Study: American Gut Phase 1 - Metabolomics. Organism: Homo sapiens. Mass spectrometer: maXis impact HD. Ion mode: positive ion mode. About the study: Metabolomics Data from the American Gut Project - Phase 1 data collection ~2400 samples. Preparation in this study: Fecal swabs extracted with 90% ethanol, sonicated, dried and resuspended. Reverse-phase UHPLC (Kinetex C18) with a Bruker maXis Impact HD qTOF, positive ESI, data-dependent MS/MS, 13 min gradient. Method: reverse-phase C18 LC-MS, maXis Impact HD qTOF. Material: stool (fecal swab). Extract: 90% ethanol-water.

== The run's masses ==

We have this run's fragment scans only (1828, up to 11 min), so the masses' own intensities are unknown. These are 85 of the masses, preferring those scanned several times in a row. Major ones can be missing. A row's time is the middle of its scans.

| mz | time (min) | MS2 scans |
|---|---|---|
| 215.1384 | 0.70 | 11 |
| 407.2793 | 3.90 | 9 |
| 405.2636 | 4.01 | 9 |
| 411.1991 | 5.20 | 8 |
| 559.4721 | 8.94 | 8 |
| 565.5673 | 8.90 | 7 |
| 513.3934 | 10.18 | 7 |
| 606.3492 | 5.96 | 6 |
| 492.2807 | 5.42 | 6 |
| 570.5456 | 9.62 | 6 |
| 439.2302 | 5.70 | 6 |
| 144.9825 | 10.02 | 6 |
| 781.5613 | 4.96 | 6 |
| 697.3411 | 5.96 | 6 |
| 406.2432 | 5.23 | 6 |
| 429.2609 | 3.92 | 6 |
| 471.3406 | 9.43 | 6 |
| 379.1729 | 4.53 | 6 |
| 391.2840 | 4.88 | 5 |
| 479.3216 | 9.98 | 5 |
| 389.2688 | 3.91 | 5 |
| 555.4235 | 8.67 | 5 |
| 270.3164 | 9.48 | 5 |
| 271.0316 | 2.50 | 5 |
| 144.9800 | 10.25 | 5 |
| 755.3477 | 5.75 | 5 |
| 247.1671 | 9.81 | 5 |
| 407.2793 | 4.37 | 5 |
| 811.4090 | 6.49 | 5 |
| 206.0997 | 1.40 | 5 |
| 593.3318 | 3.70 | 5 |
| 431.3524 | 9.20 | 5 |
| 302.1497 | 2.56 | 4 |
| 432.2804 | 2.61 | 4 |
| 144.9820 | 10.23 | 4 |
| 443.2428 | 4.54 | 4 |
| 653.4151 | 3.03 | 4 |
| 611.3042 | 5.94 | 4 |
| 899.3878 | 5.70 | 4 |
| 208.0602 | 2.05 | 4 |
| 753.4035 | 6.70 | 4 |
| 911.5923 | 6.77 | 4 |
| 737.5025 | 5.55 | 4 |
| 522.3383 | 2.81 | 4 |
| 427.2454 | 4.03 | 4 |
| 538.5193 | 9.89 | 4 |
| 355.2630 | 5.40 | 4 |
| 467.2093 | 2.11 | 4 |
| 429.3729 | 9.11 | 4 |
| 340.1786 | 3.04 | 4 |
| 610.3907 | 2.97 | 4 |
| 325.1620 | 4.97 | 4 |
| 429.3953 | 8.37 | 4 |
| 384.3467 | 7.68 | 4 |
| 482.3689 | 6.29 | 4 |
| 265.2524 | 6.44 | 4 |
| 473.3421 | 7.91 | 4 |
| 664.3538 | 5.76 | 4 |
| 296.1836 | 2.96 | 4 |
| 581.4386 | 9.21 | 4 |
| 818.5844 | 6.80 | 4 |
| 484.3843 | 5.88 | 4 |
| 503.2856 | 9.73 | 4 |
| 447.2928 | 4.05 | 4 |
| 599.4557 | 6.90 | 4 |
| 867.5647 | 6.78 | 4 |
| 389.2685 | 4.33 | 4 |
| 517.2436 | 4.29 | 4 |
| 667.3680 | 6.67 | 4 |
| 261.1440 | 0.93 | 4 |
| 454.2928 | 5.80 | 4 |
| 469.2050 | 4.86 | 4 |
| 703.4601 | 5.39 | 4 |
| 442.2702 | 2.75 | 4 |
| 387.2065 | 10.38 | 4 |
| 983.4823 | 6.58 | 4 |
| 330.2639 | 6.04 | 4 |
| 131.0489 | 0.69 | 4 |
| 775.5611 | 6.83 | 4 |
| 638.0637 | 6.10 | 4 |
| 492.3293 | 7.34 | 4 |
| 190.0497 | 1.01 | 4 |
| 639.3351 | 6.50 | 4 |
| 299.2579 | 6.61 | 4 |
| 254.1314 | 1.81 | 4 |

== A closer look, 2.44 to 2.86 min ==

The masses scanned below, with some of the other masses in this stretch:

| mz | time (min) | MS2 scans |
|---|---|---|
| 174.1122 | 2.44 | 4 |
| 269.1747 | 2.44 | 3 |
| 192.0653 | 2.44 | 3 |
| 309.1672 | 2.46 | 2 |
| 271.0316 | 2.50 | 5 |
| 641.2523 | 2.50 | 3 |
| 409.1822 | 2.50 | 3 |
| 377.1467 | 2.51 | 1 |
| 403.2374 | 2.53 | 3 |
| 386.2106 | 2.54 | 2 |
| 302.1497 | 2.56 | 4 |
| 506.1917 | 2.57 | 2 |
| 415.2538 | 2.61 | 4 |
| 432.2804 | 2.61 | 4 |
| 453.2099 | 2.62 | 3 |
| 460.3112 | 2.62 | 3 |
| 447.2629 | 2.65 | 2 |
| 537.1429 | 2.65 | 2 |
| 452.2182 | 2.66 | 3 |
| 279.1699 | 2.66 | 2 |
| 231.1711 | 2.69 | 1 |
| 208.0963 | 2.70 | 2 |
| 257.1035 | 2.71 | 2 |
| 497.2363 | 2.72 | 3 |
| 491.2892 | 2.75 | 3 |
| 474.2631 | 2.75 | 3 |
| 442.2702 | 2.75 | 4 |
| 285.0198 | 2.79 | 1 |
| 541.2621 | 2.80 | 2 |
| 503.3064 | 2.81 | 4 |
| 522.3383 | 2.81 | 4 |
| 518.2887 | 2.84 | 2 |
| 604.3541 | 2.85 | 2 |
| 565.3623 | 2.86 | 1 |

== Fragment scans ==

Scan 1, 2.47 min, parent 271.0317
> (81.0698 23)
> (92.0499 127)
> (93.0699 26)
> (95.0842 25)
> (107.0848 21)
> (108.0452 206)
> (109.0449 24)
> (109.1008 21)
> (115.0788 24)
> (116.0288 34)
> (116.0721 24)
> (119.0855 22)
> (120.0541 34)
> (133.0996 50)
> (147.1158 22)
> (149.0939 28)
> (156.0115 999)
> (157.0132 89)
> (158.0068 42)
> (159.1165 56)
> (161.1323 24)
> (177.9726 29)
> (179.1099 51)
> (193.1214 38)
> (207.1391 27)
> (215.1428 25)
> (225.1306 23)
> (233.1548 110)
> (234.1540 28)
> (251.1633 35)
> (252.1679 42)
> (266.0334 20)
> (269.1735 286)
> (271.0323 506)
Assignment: C9H10N4O2S2, seen as [M+H]+; assigned to sulfamethizole, Cc1nnc(NS(=O)(=O)c2ccc(N)cc2)s1. A better scan would help confirm this.
Structure candidates for C9H10N4O2S2 [M+H]+, most likely first:
- 0.92 sulfamethizole, Cc1nnc(NS(=O)(=O)c2ccc(N)cc2)s1
- 0.08 something else
Peaks:
- 92.0499 = C6H6N+ from *c1ccc(N)cc1
- 108.0452 = C6H6NO+
- 156.0115 = C6H6NO2S+ from *S(=O)(=O)c1ccc(N)cc1
- 271.0323 = C9H11N4O2S2+ precursor

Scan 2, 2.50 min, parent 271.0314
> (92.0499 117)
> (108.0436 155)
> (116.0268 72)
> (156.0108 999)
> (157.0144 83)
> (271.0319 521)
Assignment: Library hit: sulfamethizole; C9H10N4O2S2; [M+H]+; Cc1nnc(NS(=O)(=O)c2ccc(N)cc2)s1. Belongs to Benzenoids / Benzene and substituted derivatives.
Peaks:
- 92.0499 = C6H6N+ from *c1ccc(N)cc1
- 108.0436 = C6H6NO+
- 116.0268 = C3H6N3S+
- 156.0108 = C6H6NO2S+ from *S(=O)(=O)c1ccc(N)cc1
- 271.0319 = C9H11N4O2S2+ precursor

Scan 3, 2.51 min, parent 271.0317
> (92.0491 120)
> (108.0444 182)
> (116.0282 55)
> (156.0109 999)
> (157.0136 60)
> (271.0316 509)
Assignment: C9H10N4O2S2, seen as [M+H]+. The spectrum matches sulfamethizole, Cc1nnc(NS(=O)(=O)c2ccc(N)cc2)s1 (MSI level 2). Compound class: Benzene and substituted derivatives.
Peaks:
- 92.0491 = C6H6N+ from *c1ccc(N)cc1
- 108.0444 = C6H6NO+
- 116.0282 = C3H6N3S+
- 156.0109 = C6H6NO2S+ from *S(=O)(=O)c1ccc(N)cc1
- 271.0316 = C9H11N4O2S2+ precursor

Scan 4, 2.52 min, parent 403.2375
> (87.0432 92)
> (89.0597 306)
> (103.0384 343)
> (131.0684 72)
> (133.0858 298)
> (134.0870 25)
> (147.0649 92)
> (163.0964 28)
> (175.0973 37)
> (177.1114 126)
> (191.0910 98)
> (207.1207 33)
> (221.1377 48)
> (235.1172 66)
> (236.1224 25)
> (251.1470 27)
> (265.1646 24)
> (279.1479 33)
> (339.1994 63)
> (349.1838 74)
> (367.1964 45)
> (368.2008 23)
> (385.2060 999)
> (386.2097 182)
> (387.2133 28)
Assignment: Probably not a sample metabolite as such: magnesium adduct ion, MgC14H36N4O6Na+.

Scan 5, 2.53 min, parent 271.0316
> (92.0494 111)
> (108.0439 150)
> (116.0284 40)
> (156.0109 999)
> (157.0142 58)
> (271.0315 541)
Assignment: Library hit: sulfamethizole; C9H10N4O2S2; [M+H]+; Cc1nnc(NS(=O)(=O)c2ccc(N)cc2)s1. Isomers are not excluded. (Benzene and substituted derivatives).
Peaks:
- 92.0494 = C6H6N+ from *c1ccc(N)cc1
- 108.0439 = C6H6NO+
- 116.0284 = C3H6N3S+
- 156.0109 = C6H6NO2S+ from *S(=O)(=O)c1ccc(N)cc1
- 271.0315 = C9H11N4O2S2+ precursor

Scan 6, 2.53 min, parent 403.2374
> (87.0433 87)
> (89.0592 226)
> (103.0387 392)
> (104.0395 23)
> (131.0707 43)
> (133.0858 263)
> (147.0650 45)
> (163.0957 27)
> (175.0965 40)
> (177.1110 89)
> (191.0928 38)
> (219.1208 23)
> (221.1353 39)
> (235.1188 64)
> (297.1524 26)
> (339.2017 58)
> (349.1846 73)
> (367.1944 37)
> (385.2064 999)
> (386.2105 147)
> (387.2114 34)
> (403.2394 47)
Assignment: Probably not a sample metabolite as such: magnesium adduct ion, MgC14H36N4O6Na+.

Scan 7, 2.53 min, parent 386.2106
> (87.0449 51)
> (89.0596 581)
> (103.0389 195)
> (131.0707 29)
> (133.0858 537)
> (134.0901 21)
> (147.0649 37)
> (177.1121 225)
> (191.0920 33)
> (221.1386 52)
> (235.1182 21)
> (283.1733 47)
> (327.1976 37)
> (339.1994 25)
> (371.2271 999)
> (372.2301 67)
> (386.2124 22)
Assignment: Probably not a sample metabolite as such: magnesium adduct ion, MgC13H34N2O9+.

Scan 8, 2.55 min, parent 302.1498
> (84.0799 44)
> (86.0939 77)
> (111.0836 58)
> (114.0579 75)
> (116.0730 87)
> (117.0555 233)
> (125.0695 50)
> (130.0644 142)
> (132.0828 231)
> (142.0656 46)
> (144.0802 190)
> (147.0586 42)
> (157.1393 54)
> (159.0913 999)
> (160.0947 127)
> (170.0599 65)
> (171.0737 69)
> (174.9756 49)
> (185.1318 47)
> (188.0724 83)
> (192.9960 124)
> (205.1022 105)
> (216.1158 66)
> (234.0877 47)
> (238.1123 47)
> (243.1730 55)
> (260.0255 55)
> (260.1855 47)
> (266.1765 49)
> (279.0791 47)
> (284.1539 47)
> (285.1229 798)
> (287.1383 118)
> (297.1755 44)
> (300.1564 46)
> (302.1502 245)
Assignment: Tentatively trp-pro, NC(Cc1c[nH]c2ccccc12)C(=O)N1CCCC1C(=O)O or a related isomer (C16H19N3O3, [M+H]+). Class: Carboxylic acids and derivatives.
Structure candidates for C16H19N3O3 [M+H]+, most likely first:
- 0.43 trp-pro, NC(Cc1c[nH]c2ccccc12)C(=O)N1CCCC1C(=O)O
- 0.06 NC(Cc1cc2ccccc2[nH]1)C(=O)N1CCCC1C(=O)O
- 0.51 something else
Peaks:
- 84.0799 = C5H10N+
- 130.0644 = C9H8N+
- 142.0656 = C10H8N+
- 144.0802 = C10H10N+
- 159.0913 = C10H11N2+
- 170.0599 = C11H8NO+
- 185.1318 = C14H17+
- 234.0877 = C11H12N3O3+ (C5H8 lost)
- 285.1229 = C16H17N2O3+ (NH3 lost)
- 302.1502 = C16H20N3O3+ precursor

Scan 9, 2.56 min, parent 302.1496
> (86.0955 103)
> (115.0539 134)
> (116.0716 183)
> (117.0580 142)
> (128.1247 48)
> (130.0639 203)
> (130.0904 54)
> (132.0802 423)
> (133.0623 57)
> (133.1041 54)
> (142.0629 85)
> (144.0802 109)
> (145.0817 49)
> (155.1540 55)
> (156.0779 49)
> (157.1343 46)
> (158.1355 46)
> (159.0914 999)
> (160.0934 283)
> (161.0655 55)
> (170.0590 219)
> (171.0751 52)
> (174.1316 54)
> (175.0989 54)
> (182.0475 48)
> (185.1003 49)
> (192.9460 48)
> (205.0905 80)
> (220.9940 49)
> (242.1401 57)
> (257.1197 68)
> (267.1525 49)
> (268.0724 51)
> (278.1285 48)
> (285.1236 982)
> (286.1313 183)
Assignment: Likely trp-pro, NC(Cc1c[nH]c2ccccc12)C(=O)N1CCCC1C(=O)O or a close isomer (C16H19N3O3, [M+H]+). Class: Carboxylic acids and derivatives.
Structure candidates for C16H19N3O3 [M+H]+, most likely first:
- 0.43 trp-pro, NC(Cc1c[nH]c2ccccc12)C(=O)N1CCCC1C(=O)O
- 0.03 NC(Cc1cc2ccccc2[nH]1)C(=O)N1CCCC1C(=O)O
- 0.54 something else
Peaks:
- 86.0955 = C5H12N+
- 115.0539 = C9H7+
- 117.0580 = C8H7N+•
- 130.0639 = C9H8N+
- 132.0802 = C9H10N+
- 144.0802 = C10H10N+
- 159.0914 = C10H11N2+
- 170.0590 = C11H8NO+
- 171.0751 = C7H11N2O3+
- 285.1236 = C16H17N2O3+ (NH3 lost)
- 286.1313 = C16H18N2O3+•

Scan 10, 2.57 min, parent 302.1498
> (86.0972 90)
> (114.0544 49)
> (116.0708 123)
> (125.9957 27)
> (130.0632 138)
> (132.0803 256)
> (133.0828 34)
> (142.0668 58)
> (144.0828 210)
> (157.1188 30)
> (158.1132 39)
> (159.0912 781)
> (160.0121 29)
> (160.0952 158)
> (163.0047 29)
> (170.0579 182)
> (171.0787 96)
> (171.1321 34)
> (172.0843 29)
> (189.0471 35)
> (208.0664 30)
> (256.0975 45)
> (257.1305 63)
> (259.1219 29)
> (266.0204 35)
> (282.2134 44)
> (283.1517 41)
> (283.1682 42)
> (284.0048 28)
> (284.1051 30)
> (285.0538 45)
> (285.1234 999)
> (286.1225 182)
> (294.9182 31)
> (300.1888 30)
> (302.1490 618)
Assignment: Level 3: C16H19N3O3 | [M+H]+ | trp-pro or isomer | C1CC(C(=O)O)N(C(=O)C(N)Cc2c[nH]c3ccccc23)C1. Compound class: Organic acids and derivatives / Carboxylic acids and derivatives.
Peaks:
- 132.0803 = C9H10N+
- 159.0912 = C10H11N2+
- 285.1234 = C16H17N2O3+ (NH3 lost)
- 302.1490 = C16H20N3O3+ precursor

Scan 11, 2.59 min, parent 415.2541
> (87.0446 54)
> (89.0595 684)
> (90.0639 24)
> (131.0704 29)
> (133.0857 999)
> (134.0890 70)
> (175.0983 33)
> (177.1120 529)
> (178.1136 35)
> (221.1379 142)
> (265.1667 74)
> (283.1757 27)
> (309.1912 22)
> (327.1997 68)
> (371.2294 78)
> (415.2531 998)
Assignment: Nonaethylene glycol, C18H38O10, [M+H]+, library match (level 2). SMILES OCCOCCOCCOCCOCCOCCOCCOCCOCCO. (Organooxygen compounds).
Peaks:
- 87.0446 = C4H7O2+
- 89.0595 = C4H9O2+ from *CCOCCO
- 131.0704 = C6H11O3+
- 133.0857 = C6H13O3+ from *CCOCCOCCO
- 177.1120 = C8H17O4+ from *CCOCCOCCOCCO
- 221.1379 = C10H21O5+ from *CCOCCOCCOCCOCCO
- 283.1757 = C12H27O7+ from *OCCOCCOCCOCCOCCOCCO
- 309.1912 = C14H29O7+ from *CCOCCOCCOCCOCCOCCOCCO
- 327.1997 = C14H31O8+ from *OCCOCCOCCOCCOCCOCCOCCO
- 415.2531 = C18H39O10+ precursor

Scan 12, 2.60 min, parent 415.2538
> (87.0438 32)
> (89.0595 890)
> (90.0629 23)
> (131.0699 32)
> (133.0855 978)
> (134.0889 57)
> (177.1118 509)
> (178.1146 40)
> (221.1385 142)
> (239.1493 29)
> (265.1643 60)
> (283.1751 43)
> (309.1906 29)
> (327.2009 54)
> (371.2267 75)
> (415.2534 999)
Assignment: C18H38O10, seen as [M+H]+. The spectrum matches Nonaethylene glycol, OCCOCCOCCOCCOCCOCCOCCOCCOCCO (MSI level 2). Compound class: Organooxygen compounds.
Peaks:
- 87.0438 = C4H7O2+
- 89.0595 = C4H9O2+ from *CCOCCO
- 131.0699 = C6H11O3+
- 133.0855 = C6H13O3+ from *CCOCCOCCO
- 177.1118 = C8H17O4+ from *CCOCCOCCOCCO
- 221.1385 = C10H21O5+ from *CCOCCOCCOCCOCCO
- 239.1493 = C10H23O6+ from *OCCOCCOCCOCCOCCO
- 265.1643 = C12H25O6+ from *CCOCCOCCOCCOCCOCCO
- 283.1751 = C12H27O7+ from *OCCOCCOCCOCCOCCOCCO
- 309.1906 = C14H29O7+ from *CCOCCOCCOCCOCCOCCOCCO
- 327.2009 = C14H31O8+ from *OCCOCCOCCOCCOCCOCCOCCO
- 371.2267 = C16H35O9+ (C2H4O lost)
- 415.2534 = C18H39O10+ precursor

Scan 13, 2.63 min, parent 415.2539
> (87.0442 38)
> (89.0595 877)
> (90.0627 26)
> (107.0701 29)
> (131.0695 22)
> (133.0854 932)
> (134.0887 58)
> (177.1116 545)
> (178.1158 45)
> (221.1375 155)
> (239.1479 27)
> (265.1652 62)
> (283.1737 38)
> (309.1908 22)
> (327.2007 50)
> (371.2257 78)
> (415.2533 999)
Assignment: Level 2: Nonaethylene glycol | C18H38O10 | [M+H]+ | OCCOCCOCCOCCOCCOCCOCCOCCOCCO. Class: Organooxygen compounds.
Peaks:
- 87.0442 = C4H7O2+
- 89.0595 = C4H9O2+ from *CCOCCO
- 107.0701 = C4H11O3+ from *OCCOCCO
- 131.0695 = C6H11O3+
- 133.0854 = C6H13O3+ from *CCOCCOCCO
- 177.1116 = C8H17O4+ from *CCOCCOCCOCCO
- 221.1375 = C10H21O5+ from *CCOCCOCCOCCOCCO
- 239.1479 = C10H23O6+ from *OCCOCCOCCOCCOCCO
- 265.1652 = C12H25O6+ from *CCOCCOCCOCCOCCOCCO
- 283.1737 = C12H27O7+ from *OCCOCCOCCOCCOCCOCCO
- 309.1908 = C14H29O7+ from *CCOCCOCCOCCOCCOCCOCCO
- 327.2007 = C14H31O8+ from *OCCOCCOCCOCCOCCOCCOCCO
- 371.2257 = C16H35O9+ (C2H4O lost)
- 415.2533 = C18H39O10+ precursor

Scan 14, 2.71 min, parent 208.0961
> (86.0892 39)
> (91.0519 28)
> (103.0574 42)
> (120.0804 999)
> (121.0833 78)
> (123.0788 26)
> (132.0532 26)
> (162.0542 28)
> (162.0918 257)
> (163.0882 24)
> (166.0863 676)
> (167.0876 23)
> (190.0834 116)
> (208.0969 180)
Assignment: N-acetylphenylalanine, C11H13NO3, [M+H]+, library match (level 2). SMILES CC(=O)NC(Cc1ccccc1)C(=O)O. Compound class: Organic acids and derivatives / Carboxylic acids and derivatives.
Peaks:
- 120.0804 = C8H10N+ phenylalanine immonium
- 162.0918 = C10H12NO+ (CH2O2 lost)
- 166.0863 = C9H12NO2+ (C2H2O lost)
- 208.0969 = C11H14NO3+ precursor

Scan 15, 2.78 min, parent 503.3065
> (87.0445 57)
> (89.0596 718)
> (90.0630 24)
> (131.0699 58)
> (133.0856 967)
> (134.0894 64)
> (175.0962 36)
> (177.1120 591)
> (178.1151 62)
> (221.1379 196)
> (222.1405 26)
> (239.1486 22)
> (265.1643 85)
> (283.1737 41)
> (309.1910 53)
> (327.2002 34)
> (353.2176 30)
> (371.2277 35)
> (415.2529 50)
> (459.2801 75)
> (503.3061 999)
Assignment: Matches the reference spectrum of undecaethylene glycol. Formula C22H46O12, ion [M+H]+, structure OCCOCCOCCOCCOCCOCCOCCOCCOCCOCCOCCO. Belongs to Organooxygen compounds.
Peaks:
- 87.0445 = C4H7O2+
- 89.0596 = C4H9O2+ from *CCOCCO
- 131.0699 = C6H11O3+
- 133.0856 = C6H13O3+ from *CCOCCOCCO
- 175.0962 = C8H15O4+
- 177.1120 = C8H17O4+ from *CCOCCOCCOCCO
- 221.1379 = C10H21O5+ from *CCOCCOCCOCCOCCO
- 239.1486 = C10H23O6+ from *OCCOCCOCCOCCOCCO
- 265.1643 = C12H25O6+ from *CCOCCOCCOCCOCCOCCO
- 283.1737 = C12H27O7+ from *OCCOCCOCCOCCOCCOCCO
- 327.2002 = C14H31O8+ from *OCCOCCOCCOCCOCCOCCOCCO
- 503.3061 = C22H47O12+ precursor

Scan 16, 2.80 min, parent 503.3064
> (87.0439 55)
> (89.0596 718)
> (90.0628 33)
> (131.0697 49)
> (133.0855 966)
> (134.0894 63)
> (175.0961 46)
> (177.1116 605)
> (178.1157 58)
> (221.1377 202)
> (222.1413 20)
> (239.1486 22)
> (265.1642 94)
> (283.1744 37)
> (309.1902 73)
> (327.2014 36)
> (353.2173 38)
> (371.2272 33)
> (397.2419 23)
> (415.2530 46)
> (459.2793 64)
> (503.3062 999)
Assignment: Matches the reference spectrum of undecaethylene glycol. Formula C22H46O12, ion [M+H]+, structure C(COCCOCCOCCOCCO)OCCOCCOCCOCCOCCOCCO. (Organic oxygen compounds / Organooxygen compounds).
Peaks:
- 87.0439 = C4H7O2+
- 89.0596 = C4H9O2+ from *CCOCCO
- 131.0697 = C6H11O3+
- 133.0855 = C6H13O3+ from *CCOCCOCCO
- 175.0961 = C8H15O4+
- 177.1116 = C8H17O4+ from *CCOCCOCCOCCO
- 221.1377 = C10H21O5+ from *CCOCCOCCOCCOCCO
- 239.1486 = C10H23O6+ from *OCCOCCOCCOCCOCCO
- 265.1642 = C12H25O6+ from *CCOCCOCCOCCOCCOCCO
- 283.1744 = C12H27O7+ from *OCCOCCOCCOCCOCCOCCO
- 327.2014 = C14H31O8+ from *OCCOCCOCCOCCOCCOCCOCCO
- 503.3062 = C22H47O12+ precursor

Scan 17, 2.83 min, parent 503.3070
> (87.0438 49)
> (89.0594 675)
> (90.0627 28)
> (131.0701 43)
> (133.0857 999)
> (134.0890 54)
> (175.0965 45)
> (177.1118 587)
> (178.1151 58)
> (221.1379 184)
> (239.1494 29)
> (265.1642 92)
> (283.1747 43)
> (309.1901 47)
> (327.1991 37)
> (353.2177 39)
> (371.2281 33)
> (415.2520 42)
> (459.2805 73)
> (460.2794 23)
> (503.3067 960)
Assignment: Neutral formula C22H46O12 ([M+H]+); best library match undecaethylene glycol, SMILES OCCOCCOCCOCCOCCOCCOCCOCCOCCOCCOCCO. Belongs to Organic oxygen compounds / Organooxygen compounds.
Peaks:
- 87.0438 = C4H7O2+
- 89.0594 = C4H9O2+ from *CCOCCO
- 131.0701 = C6H11O3+
- 133.0857 = C6H13O3+ from *CCOCCOCCO
- 175.0965 = C8H15O4+
- 177.1118 = C8H17O4+ from *CCOCCOCCOCCO
- 221.1379 = C10H21O5+ from *CCOCCOCCOCCOCCO
- 239.1494 = C10H23O6+ from *OCCOCCOCCOCCOCCO
- 265.1642 = C12H25O6+ from *CCOCCOCCOCCOCCOCCO
- 283.1747 = C12H27O7+ from *OCCOCCOCCOCCOCCOCCO
- 327.1991 = C14H31O8+ from *OCCOCCOCCOCCOCCOCCOCCO
- 459.2805 = C20H43O11+ (C2H4O lost)
- 503.3067 = C22H47O12+ precursor

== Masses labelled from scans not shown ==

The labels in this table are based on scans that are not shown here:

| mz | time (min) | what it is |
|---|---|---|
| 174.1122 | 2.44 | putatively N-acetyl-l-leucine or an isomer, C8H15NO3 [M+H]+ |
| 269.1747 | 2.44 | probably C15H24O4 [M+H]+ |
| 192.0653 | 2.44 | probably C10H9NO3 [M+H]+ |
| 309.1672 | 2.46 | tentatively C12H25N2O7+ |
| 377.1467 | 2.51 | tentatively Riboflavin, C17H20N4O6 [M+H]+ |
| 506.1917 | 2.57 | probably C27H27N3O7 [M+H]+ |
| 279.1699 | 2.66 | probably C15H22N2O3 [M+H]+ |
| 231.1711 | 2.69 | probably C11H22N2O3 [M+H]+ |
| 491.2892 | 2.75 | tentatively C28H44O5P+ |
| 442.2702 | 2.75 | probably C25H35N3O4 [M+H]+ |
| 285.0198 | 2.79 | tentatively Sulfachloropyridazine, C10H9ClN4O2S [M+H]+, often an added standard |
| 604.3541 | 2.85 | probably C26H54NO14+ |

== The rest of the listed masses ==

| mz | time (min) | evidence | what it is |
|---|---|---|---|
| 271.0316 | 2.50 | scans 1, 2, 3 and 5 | likely sulfamethizole, C9H10N4O2S2 [M+H]+, often an added standard |
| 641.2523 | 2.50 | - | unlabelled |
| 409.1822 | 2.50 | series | likely a PEG-type polymer or detergent, one of a series with steps of C2H4O |
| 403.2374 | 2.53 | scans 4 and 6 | probably a magnesium adduct ion |
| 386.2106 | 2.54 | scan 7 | probably a magnesium adduct ion |
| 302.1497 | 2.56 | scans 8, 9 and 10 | likely trp-pro or an isomer, C16H19N3O3 [M+H]+ |
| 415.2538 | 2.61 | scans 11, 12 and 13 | putatively Nonaethylene glycol, C18H38O10 [M+H]+, usually a lab contaminant |
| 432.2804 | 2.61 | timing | probably [M+NH4]+ of the molecule that gives 415.2538 (putatively Nonaethylene glycol), usually a lab contaminant |
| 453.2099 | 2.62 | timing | probably [M+K]+ of the molecule that gives 415.2538 (putatively Nonaethylene glycol), usually a lab contaminant |
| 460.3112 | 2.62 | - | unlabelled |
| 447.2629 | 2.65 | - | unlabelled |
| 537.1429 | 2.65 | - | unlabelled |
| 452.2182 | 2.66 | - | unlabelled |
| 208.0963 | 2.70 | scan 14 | putatively N-acetylphenylalanine, C11H13NO3 [M+H]+ |
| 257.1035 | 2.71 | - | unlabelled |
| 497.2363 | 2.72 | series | likely a PEG-type polymer or detergent, one of a series with steps of C2H4O |
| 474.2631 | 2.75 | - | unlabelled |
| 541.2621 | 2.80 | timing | probably [M+K]+ of the molecule that gives 503.3064 (putatively undecaethylene glycol), usually a lab contaminant |
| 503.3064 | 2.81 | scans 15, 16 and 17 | putatively undecaethylene glycol, C22H46O12 [M+H]+, usually a lab contaminant |
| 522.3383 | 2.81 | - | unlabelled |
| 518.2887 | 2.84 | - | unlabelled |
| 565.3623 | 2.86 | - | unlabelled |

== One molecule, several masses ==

- At 2.61 min, 3 masses probably come from one molecule, putatively Nonaethylene glycol (C18H38O10), usually a lab contaminant: 415.2538 [M+H]+, 432.2804 [M+NH4]+ and 453.2099 [M+K]+.
- At 2.81 min, 2 masses probably come from one molecule, putatively undecaethylene glycol (C22H46O12), usually a lab contaminant: 503.3064 [M+H]+ and 541.2621 [M+K]+.